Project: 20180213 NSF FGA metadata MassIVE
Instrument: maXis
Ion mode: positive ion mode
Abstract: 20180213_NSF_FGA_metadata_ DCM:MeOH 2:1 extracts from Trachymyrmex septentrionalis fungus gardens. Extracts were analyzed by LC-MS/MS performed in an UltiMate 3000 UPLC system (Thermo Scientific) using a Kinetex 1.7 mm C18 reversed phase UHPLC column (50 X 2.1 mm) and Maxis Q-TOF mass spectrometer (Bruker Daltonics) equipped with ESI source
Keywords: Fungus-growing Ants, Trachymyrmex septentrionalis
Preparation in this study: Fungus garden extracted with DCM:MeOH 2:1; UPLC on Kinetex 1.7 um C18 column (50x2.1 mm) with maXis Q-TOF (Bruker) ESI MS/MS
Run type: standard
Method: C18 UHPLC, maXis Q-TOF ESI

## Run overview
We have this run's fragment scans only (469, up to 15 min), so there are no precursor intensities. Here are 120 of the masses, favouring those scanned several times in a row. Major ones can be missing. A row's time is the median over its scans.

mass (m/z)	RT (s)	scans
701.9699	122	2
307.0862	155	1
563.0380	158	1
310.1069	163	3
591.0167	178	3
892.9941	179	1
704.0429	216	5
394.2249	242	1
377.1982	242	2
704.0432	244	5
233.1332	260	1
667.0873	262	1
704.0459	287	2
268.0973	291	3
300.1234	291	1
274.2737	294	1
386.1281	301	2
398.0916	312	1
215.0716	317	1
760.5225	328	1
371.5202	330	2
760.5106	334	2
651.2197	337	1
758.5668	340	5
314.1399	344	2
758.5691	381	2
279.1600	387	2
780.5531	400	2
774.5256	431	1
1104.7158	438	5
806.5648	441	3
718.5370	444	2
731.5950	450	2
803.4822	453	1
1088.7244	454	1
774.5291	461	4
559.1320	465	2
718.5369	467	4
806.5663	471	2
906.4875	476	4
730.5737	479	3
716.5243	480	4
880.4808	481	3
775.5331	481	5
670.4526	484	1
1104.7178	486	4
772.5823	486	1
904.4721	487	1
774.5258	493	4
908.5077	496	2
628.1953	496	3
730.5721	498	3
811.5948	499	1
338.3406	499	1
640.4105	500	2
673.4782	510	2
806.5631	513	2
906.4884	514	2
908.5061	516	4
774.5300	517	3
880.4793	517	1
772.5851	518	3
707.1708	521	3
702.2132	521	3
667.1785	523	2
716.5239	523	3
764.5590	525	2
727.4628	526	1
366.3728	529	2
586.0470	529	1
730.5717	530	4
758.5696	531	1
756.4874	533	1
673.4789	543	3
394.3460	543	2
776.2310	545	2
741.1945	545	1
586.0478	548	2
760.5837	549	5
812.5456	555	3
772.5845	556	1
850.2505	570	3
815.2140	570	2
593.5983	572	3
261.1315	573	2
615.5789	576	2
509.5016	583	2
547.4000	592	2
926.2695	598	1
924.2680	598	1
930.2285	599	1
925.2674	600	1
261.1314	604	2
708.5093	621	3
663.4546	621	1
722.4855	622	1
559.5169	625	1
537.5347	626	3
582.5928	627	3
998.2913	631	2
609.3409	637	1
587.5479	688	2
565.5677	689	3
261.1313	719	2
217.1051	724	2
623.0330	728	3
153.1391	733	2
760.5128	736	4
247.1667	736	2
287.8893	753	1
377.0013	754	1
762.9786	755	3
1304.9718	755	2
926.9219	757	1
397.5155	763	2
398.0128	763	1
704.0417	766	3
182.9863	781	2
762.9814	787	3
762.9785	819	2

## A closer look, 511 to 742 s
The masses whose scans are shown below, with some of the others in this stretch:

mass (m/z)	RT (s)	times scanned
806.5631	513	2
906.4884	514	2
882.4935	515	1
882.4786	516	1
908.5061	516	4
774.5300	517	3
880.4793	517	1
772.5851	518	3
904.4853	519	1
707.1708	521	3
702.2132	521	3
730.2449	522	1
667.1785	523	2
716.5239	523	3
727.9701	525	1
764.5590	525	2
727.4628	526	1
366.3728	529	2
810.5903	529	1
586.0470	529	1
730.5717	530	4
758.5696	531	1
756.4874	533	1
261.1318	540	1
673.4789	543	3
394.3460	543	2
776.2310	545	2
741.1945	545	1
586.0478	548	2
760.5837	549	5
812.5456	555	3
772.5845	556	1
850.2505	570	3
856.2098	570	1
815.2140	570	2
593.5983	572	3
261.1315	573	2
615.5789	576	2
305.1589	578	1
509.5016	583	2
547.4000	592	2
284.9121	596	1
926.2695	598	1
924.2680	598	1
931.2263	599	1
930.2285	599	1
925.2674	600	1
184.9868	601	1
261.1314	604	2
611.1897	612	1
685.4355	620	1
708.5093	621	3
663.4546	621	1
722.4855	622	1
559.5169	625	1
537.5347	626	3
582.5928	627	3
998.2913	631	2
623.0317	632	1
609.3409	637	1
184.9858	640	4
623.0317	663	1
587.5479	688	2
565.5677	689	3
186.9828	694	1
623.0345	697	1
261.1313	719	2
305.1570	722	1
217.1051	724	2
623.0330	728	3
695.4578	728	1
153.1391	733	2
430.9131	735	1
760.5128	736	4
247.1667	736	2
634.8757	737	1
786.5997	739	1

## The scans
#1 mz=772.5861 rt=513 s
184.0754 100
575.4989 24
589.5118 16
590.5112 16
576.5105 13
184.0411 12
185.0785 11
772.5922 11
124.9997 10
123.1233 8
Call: Tentative composition C43H83NO8P+. (p = 0.89).
Peaks:
- 124.9997: C2H6O4P+
- 184.0754: C12H10NO+
- 575.4989: C37H67O4+
- 590.5112: C37H68NO4+
- 772.5922: C43H83NO8P+ precursor

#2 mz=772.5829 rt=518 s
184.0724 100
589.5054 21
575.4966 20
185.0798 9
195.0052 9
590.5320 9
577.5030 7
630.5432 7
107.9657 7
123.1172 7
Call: Tentative composition C43H83NO8P+. (p = 0.85). Likely class: Glycerophospholipids.
Peaks:
- 123.1172: C9H15+
- 184.0724: C5H15NO4P+
- 185.0798: C9H13O4+
- 195.0052: C5H8O6P+
- 630.5432: C40H72NO4+

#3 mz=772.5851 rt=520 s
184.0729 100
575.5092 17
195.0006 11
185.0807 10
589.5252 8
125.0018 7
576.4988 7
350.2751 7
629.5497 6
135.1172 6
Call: Ion formula C43H83NO8P+; adduct and structure open. (p = 0.97). Likely class: Glycerophospholipids.
Peaks:
- 135.1172: C10H15+
- 184.0729: C5H15NO4P+
- 185.0807: C9H13O4+
- 576.4988: C36H66NO4+
- 629.5497: C41H73O4+

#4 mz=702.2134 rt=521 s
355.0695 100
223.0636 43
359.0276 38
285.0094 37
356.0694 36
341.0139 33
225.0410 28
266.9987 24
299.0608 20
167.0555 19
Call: Reads as siloxane background ion. (p = 0.95)

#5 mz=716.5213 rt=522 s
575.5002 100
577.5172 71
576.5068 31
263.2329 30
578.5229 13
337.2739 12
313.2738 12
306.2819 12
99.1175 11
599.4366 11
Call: Ion formula C39H75NO8P+; adduct and structure open. (p = 0.99). Likely class: Glycerophospholipids.
Peaks:
- 99.1175: C7H15+
- 313.2738: C19H37O3+
- 337.2739: C21H37O3+
- 575.5002: C37H67O4+
- 576.5068: C33H71NO4P+
- 577.5172: C37H69O4+

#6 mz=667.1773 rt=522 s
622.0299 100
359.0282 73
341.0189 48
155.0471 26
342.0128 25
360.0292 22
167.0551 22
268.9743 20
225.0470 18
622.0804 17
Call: Reads as siloxane background ion. A better scan would help confirm this. (p = 0.93)

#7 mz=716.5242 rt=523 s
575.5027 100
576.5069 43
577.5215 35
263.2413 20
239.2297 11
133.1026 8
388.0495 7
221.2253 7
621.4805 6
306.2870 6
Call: Ion formula C39H75NO8P+; adduct and structure open. (p = 0.92). Likely class: Glycerophospholipids.
Peaks:
- 221.2253: C16H29+
- 575.5027: C37H67O4+
- 577.5215: C37H69O4+
- 621.4805: C34H70O7P+ (loss of C5H5NO)

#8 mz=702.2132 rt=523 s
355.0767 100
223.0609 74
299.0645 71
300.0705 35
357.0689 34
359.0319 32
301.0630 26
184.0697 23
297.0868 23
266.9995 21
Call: Reads as siloxane background ion. A better scan would help confirm this. (p = 0.93)

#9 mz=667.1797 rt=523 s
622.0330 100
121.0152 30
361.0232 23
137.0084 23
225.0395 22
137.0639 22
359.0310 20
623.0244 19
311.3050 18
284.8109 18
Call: Reads as siloxane background ion. A better scan would help confirm this. (p = 0.93)

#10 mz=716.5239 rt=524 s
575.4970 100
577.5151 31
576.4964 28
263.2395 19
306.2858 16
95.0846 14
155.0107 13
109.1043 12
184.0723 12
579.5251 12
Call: Ion formula C39H75NO8P+; adduct and structure open. (p = 0.95). Likely class: Glycerophospholipids.
Peaks:
- 95.0846: C7H11+
- 155.0107: C3H8O5P+
- 184.0723: C5H15NO4P+
- 576.4964: C36H66NO4+
- 577.5151: C37H69O4+

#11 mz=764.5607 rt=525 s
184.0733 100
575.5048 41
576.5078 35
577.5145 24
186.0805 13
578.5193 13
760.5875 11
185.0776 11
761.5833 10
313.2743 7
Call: ether phosphatidylcholine; PC O-36:6; C44H78NO7P; [M+H]+.
Peaks:
- 184.0733: C5H15NO4P+
- 313.2743: C19H37O3+
- 577.5145: C37H69O4+

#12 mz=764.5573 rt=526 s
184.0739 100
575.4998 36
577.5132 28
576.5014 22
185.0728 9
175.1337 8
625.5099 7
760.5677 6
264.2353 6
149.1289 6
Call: Level 3: PC O-36:6 | C44H78NO7P | [M+H]+. Sum composition; the individual chains are not resolved.
Peaks:
- 175.1337: C9H19O3+
- 575.4998: C37H67O4+

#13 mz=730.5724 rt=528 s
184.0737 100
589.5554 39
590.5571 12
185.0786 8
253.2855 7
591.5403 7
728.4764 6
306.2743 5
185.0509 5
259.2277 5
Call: Ion formula C41H81NO7P+; adduct and structure open. (p = 0.99). Likely class: Glycerophospholipids.
Peaks:
- 259.2277: C15H31O3+
- 589.5554: C39H73O3+

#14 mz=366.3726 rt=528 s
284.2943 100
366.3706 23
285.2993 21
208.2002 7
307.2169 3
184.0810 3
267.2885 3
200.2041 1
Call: C24H48NO+; most likely C24H47NO as [M+H]+. No structure assigned. A better scan would help confirm this. (p = 0.84).
Peaks:
- 284.2943: C18H38NO+ (loss of C6H10)
- 366.3706: C24H48NO+ precursor
Candidates for C24H47NO [M+H]+, with the chance of each:
- N-cyclohexyloctadecanamide, CCCCCCCCCCCCCCCCCC(=O)NC1CCCCC1 0.23
- not listed 0.77

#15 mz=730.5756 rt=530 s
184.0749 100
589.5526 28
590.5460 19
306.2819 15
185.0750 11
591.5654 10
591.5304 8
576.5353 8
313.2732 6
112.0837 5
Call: Tentative composition C41H81NO7P+. (p = 0.74). Likely class: Glycerophospholipids.
Peaks:
- 184.0749: C12H10NO+
- 313.2732: C19H37O3+
- 576.5353: C37H70NO3+
- 589.5526: C39H73O3+
- 591.5304: C38H71O4+

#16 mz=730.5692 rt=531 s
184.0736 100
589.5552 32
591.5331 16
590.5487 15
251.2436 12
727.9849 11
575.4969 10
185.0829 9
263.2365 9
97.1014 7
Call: Tentative composition C41H81NO7P+. (p = 0.74). Likely class: Glycerophospholipids.
Peaks:
- 97.1014: C7H13+
- 184.0736: C5H15NO4P+
- 263.2365: C18H31O+
- 589.5552: C39H73O3+
- 590.5487: C38H72NO3+
- 591.5331: C38H71O4+

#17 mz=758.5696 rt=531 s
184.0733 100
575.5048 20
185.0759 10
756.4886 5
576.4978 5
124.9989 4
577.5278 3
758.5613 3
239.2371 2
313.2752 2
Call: Level 3: PC 34:2 | C42H80NO8P | [M+H]+. Sum composition; the individual chains are not resolved.
Peaks:
- 184.0733: C5H15NO4P+
- 576.4978: C36H66NO4+
- 758.5613: C42H81NO8P+ precursor

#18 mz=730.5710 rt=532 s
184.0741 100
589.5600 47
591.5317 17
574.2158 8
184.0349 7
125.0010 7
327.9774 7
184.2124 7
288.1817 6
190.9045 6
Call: Tentative composition C41H81NO7P+. (p = 0.74). Likely class: Glycerophospholipids.
Peaks:
- 591.5317: C38H71O4+

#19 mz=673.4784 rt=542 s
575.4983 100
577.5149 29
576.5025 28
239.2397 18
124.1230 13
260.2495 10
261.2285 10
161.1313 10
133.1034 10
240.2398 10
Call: C37H70O8P+; most likely C37H69O8P as [M+H]+. No structure assigned. (p = 0.99). Likely class: Glycerophospholipids.
Peaks:
- 161.1313: C12H17+
- 575.4983: C37H67O4+ (loss of H3PO4)
- 577.5149: C37H69O4+ (loss of HO4P)

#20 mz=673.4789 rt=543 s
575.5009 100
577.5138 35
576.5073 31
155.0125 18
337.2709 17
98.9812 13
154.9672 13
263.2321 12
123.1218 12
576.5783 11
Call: C37H70O8P+; most likely C37H69O8P as [M+H]+. No structure assigned. (p = 0.98). Likely class: Glycerophospholipids.
Peaks:
- 337.2709: C21H37O3+
- 575.5009: C37H67O4+ (loss of H3PO4)
- 577.5138: C37H69O4+ (loss of HO4P)

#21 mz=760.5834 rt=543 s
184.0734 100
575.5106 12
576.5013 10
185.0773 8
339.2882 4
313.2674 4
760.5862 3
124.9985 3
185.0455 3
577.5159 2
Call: [M+H]+ of PC 34:1, C42H82NO8P (rule-based lipid annotation). Sum composition; the individual chains are not resolved.
Peaks:
- 184.0734: C5H15NO4P+

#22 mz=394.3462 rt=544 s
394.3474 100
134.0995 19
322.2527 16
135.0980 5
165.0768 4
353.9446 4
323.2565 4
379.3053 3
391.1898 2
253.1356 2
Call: Ion formula C28H44N+; adduct and structure open. A better scan would help confirm this.

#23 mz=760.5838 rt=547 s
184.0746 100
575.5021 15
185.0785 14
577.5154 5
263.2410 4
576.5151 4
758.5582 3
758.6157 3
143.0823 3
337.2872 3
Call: PC 34:1, C42H82NO8P, [M+H]+; phosphatidylcholine by its class-specific fragments.
Peaks:
- 575.5021: C37H67O4+
- 577.5154: C37H69O4+

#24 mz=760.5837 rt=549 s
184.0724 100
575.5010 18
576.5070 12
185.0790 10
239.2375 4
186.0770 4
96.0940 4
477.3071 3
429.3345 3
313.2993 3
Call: PC 34:1, C42H82NO8P, [M+H]+; phosphatidylcholine by its class-specific fragments.
Peaks:
- 184.0724: C5H15NO4P+
- 185.0790: C9H13O4+
- 239.2375: C16H31O+
- 575.5010: C37H67O4+
- 576.5070: C33H71NO4P+

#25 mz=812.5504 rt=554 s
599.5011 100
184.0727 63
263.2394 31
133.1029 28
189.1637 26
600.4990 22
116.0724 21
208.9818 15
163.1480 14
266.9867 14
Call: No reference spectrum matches. No formula scored well. Fragments with one fitting formula: 163.1480 C12H19+.

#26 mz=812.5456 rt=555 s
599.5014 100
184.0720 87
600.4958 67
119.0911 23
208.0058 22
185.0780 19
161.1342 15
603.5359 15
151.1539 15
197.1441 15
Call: A weak lead: PS 38:4, C44H78NO10P, [M+H]+. A better scan would help confirm this. (p = 0.69).
Peaks:
- 184.0720: C5H15NO4P+
- 599.5014: C39H67O4+
- 600.4958: C38H66NO4+
- 603.5359: C39H71O4+

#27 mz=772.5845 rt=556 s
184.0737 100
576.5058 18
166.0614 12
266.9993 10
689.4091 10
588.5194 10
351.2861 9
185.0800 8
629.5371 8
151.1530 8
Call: Ion formula C43H83NO8P+; adduct and structure open. (p = 0.95). Likely class: Glycerophospholipids.
Peaks:
- 166.0614: C5H13NO3P+
- 184.0737: C5H15NO4P+
- 351.2861: C22H39O3+
- 576.5058: C33H71NO4P+

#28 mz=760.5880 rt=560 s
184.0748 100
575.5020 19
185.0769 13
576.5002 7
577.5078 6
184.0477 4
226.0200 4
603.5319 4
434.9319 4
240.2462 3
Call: Lipid: PC 34:1 (C42H82NO8P, [M+H]+). Only the total of carbons and double bonds is known.
Peaks:
- 184.0748: C12H10NO+
- 575.5020: C37H67O4+
- 576.5002: C36H66NO4+

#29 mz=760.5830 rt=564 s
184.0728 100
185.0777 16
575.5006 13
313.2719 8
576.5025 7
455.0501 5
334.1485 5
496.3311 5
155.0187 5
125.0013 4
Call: Fragments are those of a phosphatidylcholine. Mass fits PC 34:1, C42H82NO8P, as [M+H]+. Only the total of carbons and double bonds is known.
Peaks:
- 184.0728: C5H15NO4P+
- 313.2719: C19H37O3+
- 575.5006: C37H67O4+

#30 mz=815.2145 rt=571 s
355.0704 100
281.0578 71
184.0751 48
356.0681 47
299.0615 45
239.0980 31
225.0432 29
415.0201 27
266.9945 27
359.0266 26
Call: Reads as siloxane background ion. A better scan would help confirm this. (p = 0.93)

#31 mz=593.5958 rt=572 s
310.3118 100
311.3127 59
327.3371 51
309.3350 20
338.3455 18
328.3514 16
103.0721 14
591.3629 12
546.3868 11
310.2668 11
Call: [M+H]+ of C38H76N2O2; a weak lead is CCCCCCCCCCCCCCCCCC(=O)NCCNC(=O)CCCCCCCCCCCCCCCCC or something close to it.

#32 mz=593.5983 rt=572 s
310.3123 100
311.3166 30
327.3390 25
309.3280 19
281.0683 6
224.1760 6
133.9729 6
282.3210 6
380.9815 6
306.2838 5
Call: [M+H]+ of C38H76N2O2; probably CCCCCCCCCCCCCCCCCC(=O)NCCNC(=O)CCCCCCCCCCCCCCCCC or a near isomer. (p = 0.72). Likely class: Fatty Acyls.
Peaks:
- 309.3280: C20H41N2+
- 310.3123: C20H40NO+
- 327.3390: C20H43N2O+

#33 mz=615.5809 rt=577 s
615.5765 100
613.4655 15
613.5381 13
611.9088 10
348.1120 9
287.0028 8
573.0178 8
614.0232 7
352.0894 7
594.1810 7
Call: Elutes with scan 32, and together they fit one molecule, C38H76N2O2, as [M+H]+ there and [M+Na]+ here. So this ion is probably C38H76N2NaO2+.

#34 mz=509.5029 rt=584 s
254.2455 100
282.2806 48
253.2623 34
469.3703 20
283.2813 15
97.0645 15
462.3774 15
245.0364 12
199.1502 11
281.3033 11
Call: C32H65N2O2+; most likely C32H64N2O2 as [M+H]+. No structure assigned. (p = 0.89). Likely class: Fatty Acyls. A better scan would help confirm this.
Peaks:
- 97.0645: C6H9O+
- 253.2623: C16H33N2+
- 254.2455: C16H32NO+
- 282.2806: C18H36NO+
Candidates for C32H64N2O2 [M+H]+, with the chance of each:
- N-[2-(tetradecanoylamino)ethyl]hexadecanamide, CCCCCCCCCCCCCCCC(=O)NCCNC(=O)CCCCCCCCCCCCC 0.45
- not listed 0.55

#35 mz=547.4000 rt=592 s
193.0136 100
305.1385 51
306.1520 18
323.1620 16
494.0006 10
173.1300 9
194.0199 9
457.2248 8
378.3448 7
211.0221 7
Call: C33H55O6+; most likely C33H54O6 as [M+H]+. No structure assigned. (p = 0.89). Likely class: Benzene and substituted derivatives.
Peaks:
- 193.0136: C9H5O5+
- 211.0221: C9H7O6+
- 305.1385: C17H21O5+
Candidates for C33H54O6 [M+H]+, with the chance of each:
- trioctyl benzene-1,2,4-tricarboxylate, CCCCCCCCOC(=O)c1ccc(C(=O)OCCCCCCCC)c(C(=O)OCCCCCCCC)c1 0.39
- Tris(2-ethylhexyl)trimellitate, CCCCC(CC)COC(=O)c1ccc(C(=O)OCC(CC)CCCC)c(C(=O)OCC(CC)CCCC)c1 0.24
- not listed 0.37

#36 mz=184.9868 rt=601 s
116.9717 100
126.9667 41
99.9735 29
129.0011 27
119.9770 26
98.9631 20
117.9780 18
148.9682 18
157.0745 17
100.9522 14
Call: Reads as inorganic or metal-containing ion. A better scan would help confirm this. (p = 0.59)

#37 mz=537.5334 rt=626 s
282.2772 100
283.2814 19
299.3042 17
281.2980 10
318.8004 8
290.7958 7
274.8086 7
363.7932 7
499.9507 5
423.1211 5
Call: C34H69N2O2+; most likely C34H68N2O2 as [M+H]+. No structure assigned. (p = 0.73).
Peaks:
- 282.2772: C18H36NO+
- 299.3042: C18H39N2O+
Candidates for C34H68N2O2 [M+H]+, with the chance of each:
- N-[2-(hexadecanoylamino)ethyl]hexadecanamide, CCCCCCCCCCCCCCCC(=O)NCCNC(=O)CCCCCCCCCCCCCCC 0.38
- 2-hexyl-N-[2-(2-hexyldecanoylamino)ethyl]decanamide, CCCCCCCCC(CCCCCC)C(=O)NCCNC(=O)C(CCCCCC)CCCCCCCC 0.04
- not listed 0.58

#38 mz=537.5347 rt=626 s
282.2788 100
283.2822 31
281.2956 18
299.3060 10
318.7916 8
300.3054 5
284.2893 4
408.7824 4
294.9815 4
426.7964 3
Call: [M+H]+ of C34H68N2O2; a weak lead is N-[2-(hexadecanoylamino)ethyl]hexadecanamide, CCCCCCCCCCCCCCCC(=O)NCCNC(=O)CCCCCCCCCCCCCCC or something close to it. (p = 0.59). Likely class: Fatty Acyls. A better scan would help confirm this.
Peaks:
- 281.2956: C18H37N2+
- 282.2788: C18H36NO+
- 299.3060: C18H39N2O+

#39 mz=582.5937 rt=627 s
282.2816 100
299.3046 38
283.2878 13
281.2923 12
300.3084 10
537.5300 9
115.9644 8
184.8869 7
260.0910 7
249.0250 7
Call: Tentative composition C36H76N3O2+. A better scan would help confirm this.

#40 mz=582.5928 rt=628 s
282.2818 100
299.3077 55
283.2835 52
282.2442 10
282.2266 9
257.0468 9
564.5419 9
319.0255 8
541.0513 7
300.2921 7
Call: Tentative composition C36H76N3O2+. A better scan would help confirm this.

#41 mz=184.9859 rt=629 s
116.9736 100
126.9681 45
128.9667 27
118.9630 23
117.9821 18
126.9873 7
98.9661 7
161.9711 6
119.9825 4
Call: Reads as inorganic or metal-containing ion. (p = 0.80)

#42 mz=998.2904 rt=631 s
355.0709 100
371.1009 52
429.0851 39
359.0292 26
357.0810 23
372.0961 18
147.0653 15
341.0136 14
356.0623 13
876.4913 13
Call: Reads as siloxane background ion. A better scan would help confirm this. (p = 0.93)

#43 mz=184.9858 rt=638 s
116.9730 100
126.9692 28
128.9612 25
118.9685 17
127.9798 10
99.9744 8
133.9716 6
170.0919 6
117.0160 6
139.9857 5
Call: Reads as inorganic or metal-containing ion. (p = 0.80)

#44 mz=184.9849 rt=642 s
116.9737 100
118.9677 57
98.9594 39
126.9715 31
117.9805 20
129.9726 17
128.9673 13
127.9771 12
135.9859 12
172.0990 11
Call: Reads as inorganic or metal-containing ion. (p = 0.80)

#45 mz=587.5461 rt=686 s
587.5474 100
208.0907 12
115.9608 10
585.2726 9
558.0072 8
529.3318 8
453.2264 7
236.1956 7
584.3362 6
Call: Ion formula C36H72N2NaO2+; adduct and structure open. This ion alone may not settle the call.

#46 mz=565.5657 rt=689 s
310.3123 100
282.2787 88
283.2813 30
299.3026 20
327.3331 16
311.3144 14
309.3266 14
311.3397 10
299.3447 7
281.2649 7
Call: [M+H]+ of C36H72N2O2; probably N-[2-(hexadecanoylamino)ethyl]octadecanamide, CCCCCCCCCCCCCCCCCC(=O)NCCNC(=O)CCCCCCCCCCCCCCC or a near isomer. (p = 0.74). Likely class: Fatty Acyls. A better scan would help confirm this.
Peaks:
- 282.2787: C18H36NO+
- 299.3026: C18H39N2O+
- 309.3266: C20H41N2+
- 310.3123: C20H40NO+
- 311.3397: C20H43N2+

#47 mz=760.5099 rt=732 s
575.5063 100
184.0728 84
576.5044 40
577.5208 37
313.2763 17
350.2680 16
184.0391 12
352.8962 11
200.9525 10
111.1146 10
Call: Level 3: PS 34:2 | C40H74NO10P | [M+H]+. Only the total of carbons and double bonds is known.
Peaks:
- 184.0391: C11H6NO2+
- 350.2680: C21H36NO3+
- 575.5063: C37H67O4+
- 577.5208: C37H69O4+

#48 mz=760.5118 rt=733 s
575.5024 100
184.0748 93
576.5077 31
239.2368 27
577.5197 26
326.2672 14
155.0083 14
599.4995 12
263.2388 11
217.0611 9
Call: [M+H]+ of PS 34:2, C40H74NO10P (rule-based lipid annotation). Only the total of carbons and double bonds is known.
Peaks:
- 217.0611: C9H14O4P+
- 239.2368: C16H31O+
- 326.2672: C19H36NO3+
- 575.5024: C37H67O4+
- 577.5197: C37H69O4+
- 599.4995: C39H67O4+

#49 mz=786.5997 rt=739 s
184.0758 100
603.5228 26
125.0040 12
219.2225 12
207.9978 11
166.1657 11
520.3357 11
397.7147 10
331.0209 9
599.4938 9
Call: Ion formula C44H85NO8P+; adduct and structure open. (p = 1.00). Likely class: Glycerophospholipids.
Peaks:
- 184.0758: C12H10NO+
- 520.3357: C26H51NO7P+

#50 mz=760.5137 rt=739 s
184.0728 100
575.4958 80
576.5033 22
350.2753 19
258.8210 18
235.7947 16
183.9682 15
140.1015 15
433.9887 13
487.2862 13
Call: phosphatidylserine; PS 34:2; C40H74NO10P; [M+H]+.

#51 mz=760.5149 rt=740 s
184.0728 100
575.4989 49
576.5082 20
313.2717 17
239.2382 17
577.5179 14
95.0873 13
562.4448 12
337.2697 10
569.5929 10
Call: Fragments are those of a phosphatidylserine. Mass fits PS 34:2, C40H74NO10P, as [M+H]+. Sum composition; the individual chains are not resolved.
Peaks:
- 239.2382: C16H31O+
- 313.2717: C19H37O3+
- 562.4448: C34H60NO5+
- 575.4989: C37H67O4+
- 576.5082: C33H71NO4P+
- 577.5179: C37H69O4+

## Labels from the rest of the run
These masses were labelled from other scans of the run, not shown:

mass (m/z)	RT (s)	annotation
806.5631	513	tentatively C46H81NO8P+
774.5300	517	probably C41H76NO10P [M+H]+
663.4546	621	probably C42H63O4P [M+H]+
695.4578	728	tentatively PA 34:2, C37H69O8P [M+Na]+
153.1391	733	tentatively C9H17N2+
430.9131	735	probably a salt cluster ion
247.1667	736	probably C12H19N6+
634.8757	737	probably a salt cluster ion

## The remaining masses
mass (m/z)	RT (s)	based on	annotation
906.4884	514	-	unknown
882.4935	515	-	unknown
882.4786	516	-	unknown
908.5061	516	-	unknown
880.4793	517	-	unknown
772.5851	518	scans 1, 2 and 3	tentatively C43H83NO8P+
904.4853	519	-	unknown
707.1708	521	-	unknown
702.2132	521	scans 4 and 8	probably a siloxane background ion
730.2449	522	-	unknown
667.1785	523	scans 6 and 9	probably a siloxane background ion
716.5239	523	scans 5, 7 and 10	C39H75NO8P+
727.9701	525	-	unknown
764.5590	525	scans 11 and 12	PC O-36:6, C44H78NO7P [M+H]+
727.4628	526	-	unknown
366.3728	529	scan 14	probably C24H47NO [M+H]+
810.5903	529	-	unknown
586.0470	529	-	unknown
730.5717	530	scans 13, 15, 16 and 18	C41H81NO7P+
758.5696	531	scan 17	PC 34:2, C42H80NO8P [M+H]+
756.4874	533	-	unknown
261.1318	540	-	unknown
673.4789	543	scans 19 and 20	probably C37H69O8P [M+H]+
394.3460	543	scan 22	probably C28H44N+
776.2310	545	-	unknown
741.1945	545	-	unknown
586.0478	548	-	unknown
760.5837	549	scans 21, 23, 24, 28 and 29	PC 34:1, C42H82NO8P [M+H]+
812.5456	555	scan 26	tentatively PS 38:4, C44H78NO10P [M+H]+
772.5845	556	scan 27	C43H83NO8P+
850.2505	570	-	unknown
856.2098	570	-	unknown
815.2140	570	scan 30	probably a siloxane background ion
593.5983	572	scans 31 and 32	likely CCCCCCCCCCCCCCCCCC(=O)NCCNC(=O)CCCCCCCCCCCCCCCCC or an isomer, C38H76N2O2 [M+H]+, usually a lab contaminant
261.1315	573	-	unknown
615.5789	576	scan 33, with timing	probably [M+Na]+ of the molecule that gives 593.5983 (C38H76N2O2), usually a lab contaminant
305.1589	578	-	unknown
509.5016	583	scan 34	probably C32H64N2O2 [M+H]+
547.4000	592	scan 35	probably C33H54O6 [M+H]+
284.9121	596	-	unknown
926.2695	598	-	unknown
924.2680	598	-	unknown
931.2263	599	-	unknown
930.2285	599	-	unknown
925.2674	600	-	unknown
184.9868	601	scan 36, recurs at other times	probably an inorganic or metal-containing ion (perhaps background, or a peak's tail)
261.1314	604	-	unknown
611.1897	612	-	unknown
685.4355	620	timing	probably [M+Na]+ of the molecule that gives 663.4546 (C42H63O4P)
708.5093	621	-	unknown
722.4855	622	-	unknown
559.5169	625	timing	probably [M+Na]+ of the molecule that gives 537.5347 (tentatively N-[2-(hexadecanoylamino)ethyl]hexadecanamide or an isomer), usually a lab contaminant
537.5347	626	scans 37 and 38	tentatively N-[2-(hexadecanoylamino)ethyl]hexadecanamide or an isomer, C34H68N2O2 [M+H]+, usually a lab contaminant
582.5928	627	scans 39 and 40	tentatively C36H76N3O2+
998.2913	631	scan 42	probably a siloxane background ion
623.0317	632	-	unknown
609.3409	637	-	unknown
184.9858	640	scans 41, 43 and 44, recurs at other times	probably an inorganic or metal-containing ion (perhaps background, or a peak's tail)
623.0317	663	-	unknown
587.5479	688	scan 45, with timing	probably [M+Na]+ of the molecule that gives 565.5677 (likely N-[2-(hexadecanoylamino)ethyl]octadecanamide or an isomer), usually a lab contaminant
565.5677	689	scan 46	likely N-[2-(hexadecanoylamino)ethyl]octadecanamide or an isomer, C36H72N2O2 [M+H]+, usually a lab contaminant
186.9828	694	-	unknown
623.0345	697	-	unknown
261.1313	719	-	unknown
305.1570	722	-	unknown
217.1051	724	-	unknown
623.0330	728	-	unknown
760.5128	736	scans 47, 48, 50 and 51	PS 34:2, C40H74NO10P [M+H]+
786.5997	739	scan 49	C44H85NO8P+

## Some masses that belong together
- At 572 s, 2 masses probably come from one molecule, likely CCCCCCCCCCCCCCCCCC(=O)NCCNC(=O)CCCCCCCCCCCCCCCCC or an isomer (C38H76N2O2), usually a lab contaminant: 593.5983 [M+H]+ and 615.5789 [M+Na]+.
- At 621 s, 2 masses probably come from one molecule, C42H63O4P: 663.4546 [M+H]+ and 685.4355 [M+Na]+.
- At 626 s, 2 masses probably come from one molecule, tentatively N-[2-(hexadecanoylamino)ethyl]hexadecanamide or an isomer (C34H68N2O2), usually a lab contaminant: 537.5347 [M+H]+ and 559.5169 [M+Na]+.
- At 689 s, 2 masses probably come from one molecule, likely N-[2-(hexadecanoylamino)ethyl]octadecanamide or an isomer (C36H72N2O2), usually a lab contaminant: 565.5677 [M+H]+ and 587.5479 [M+Na]+.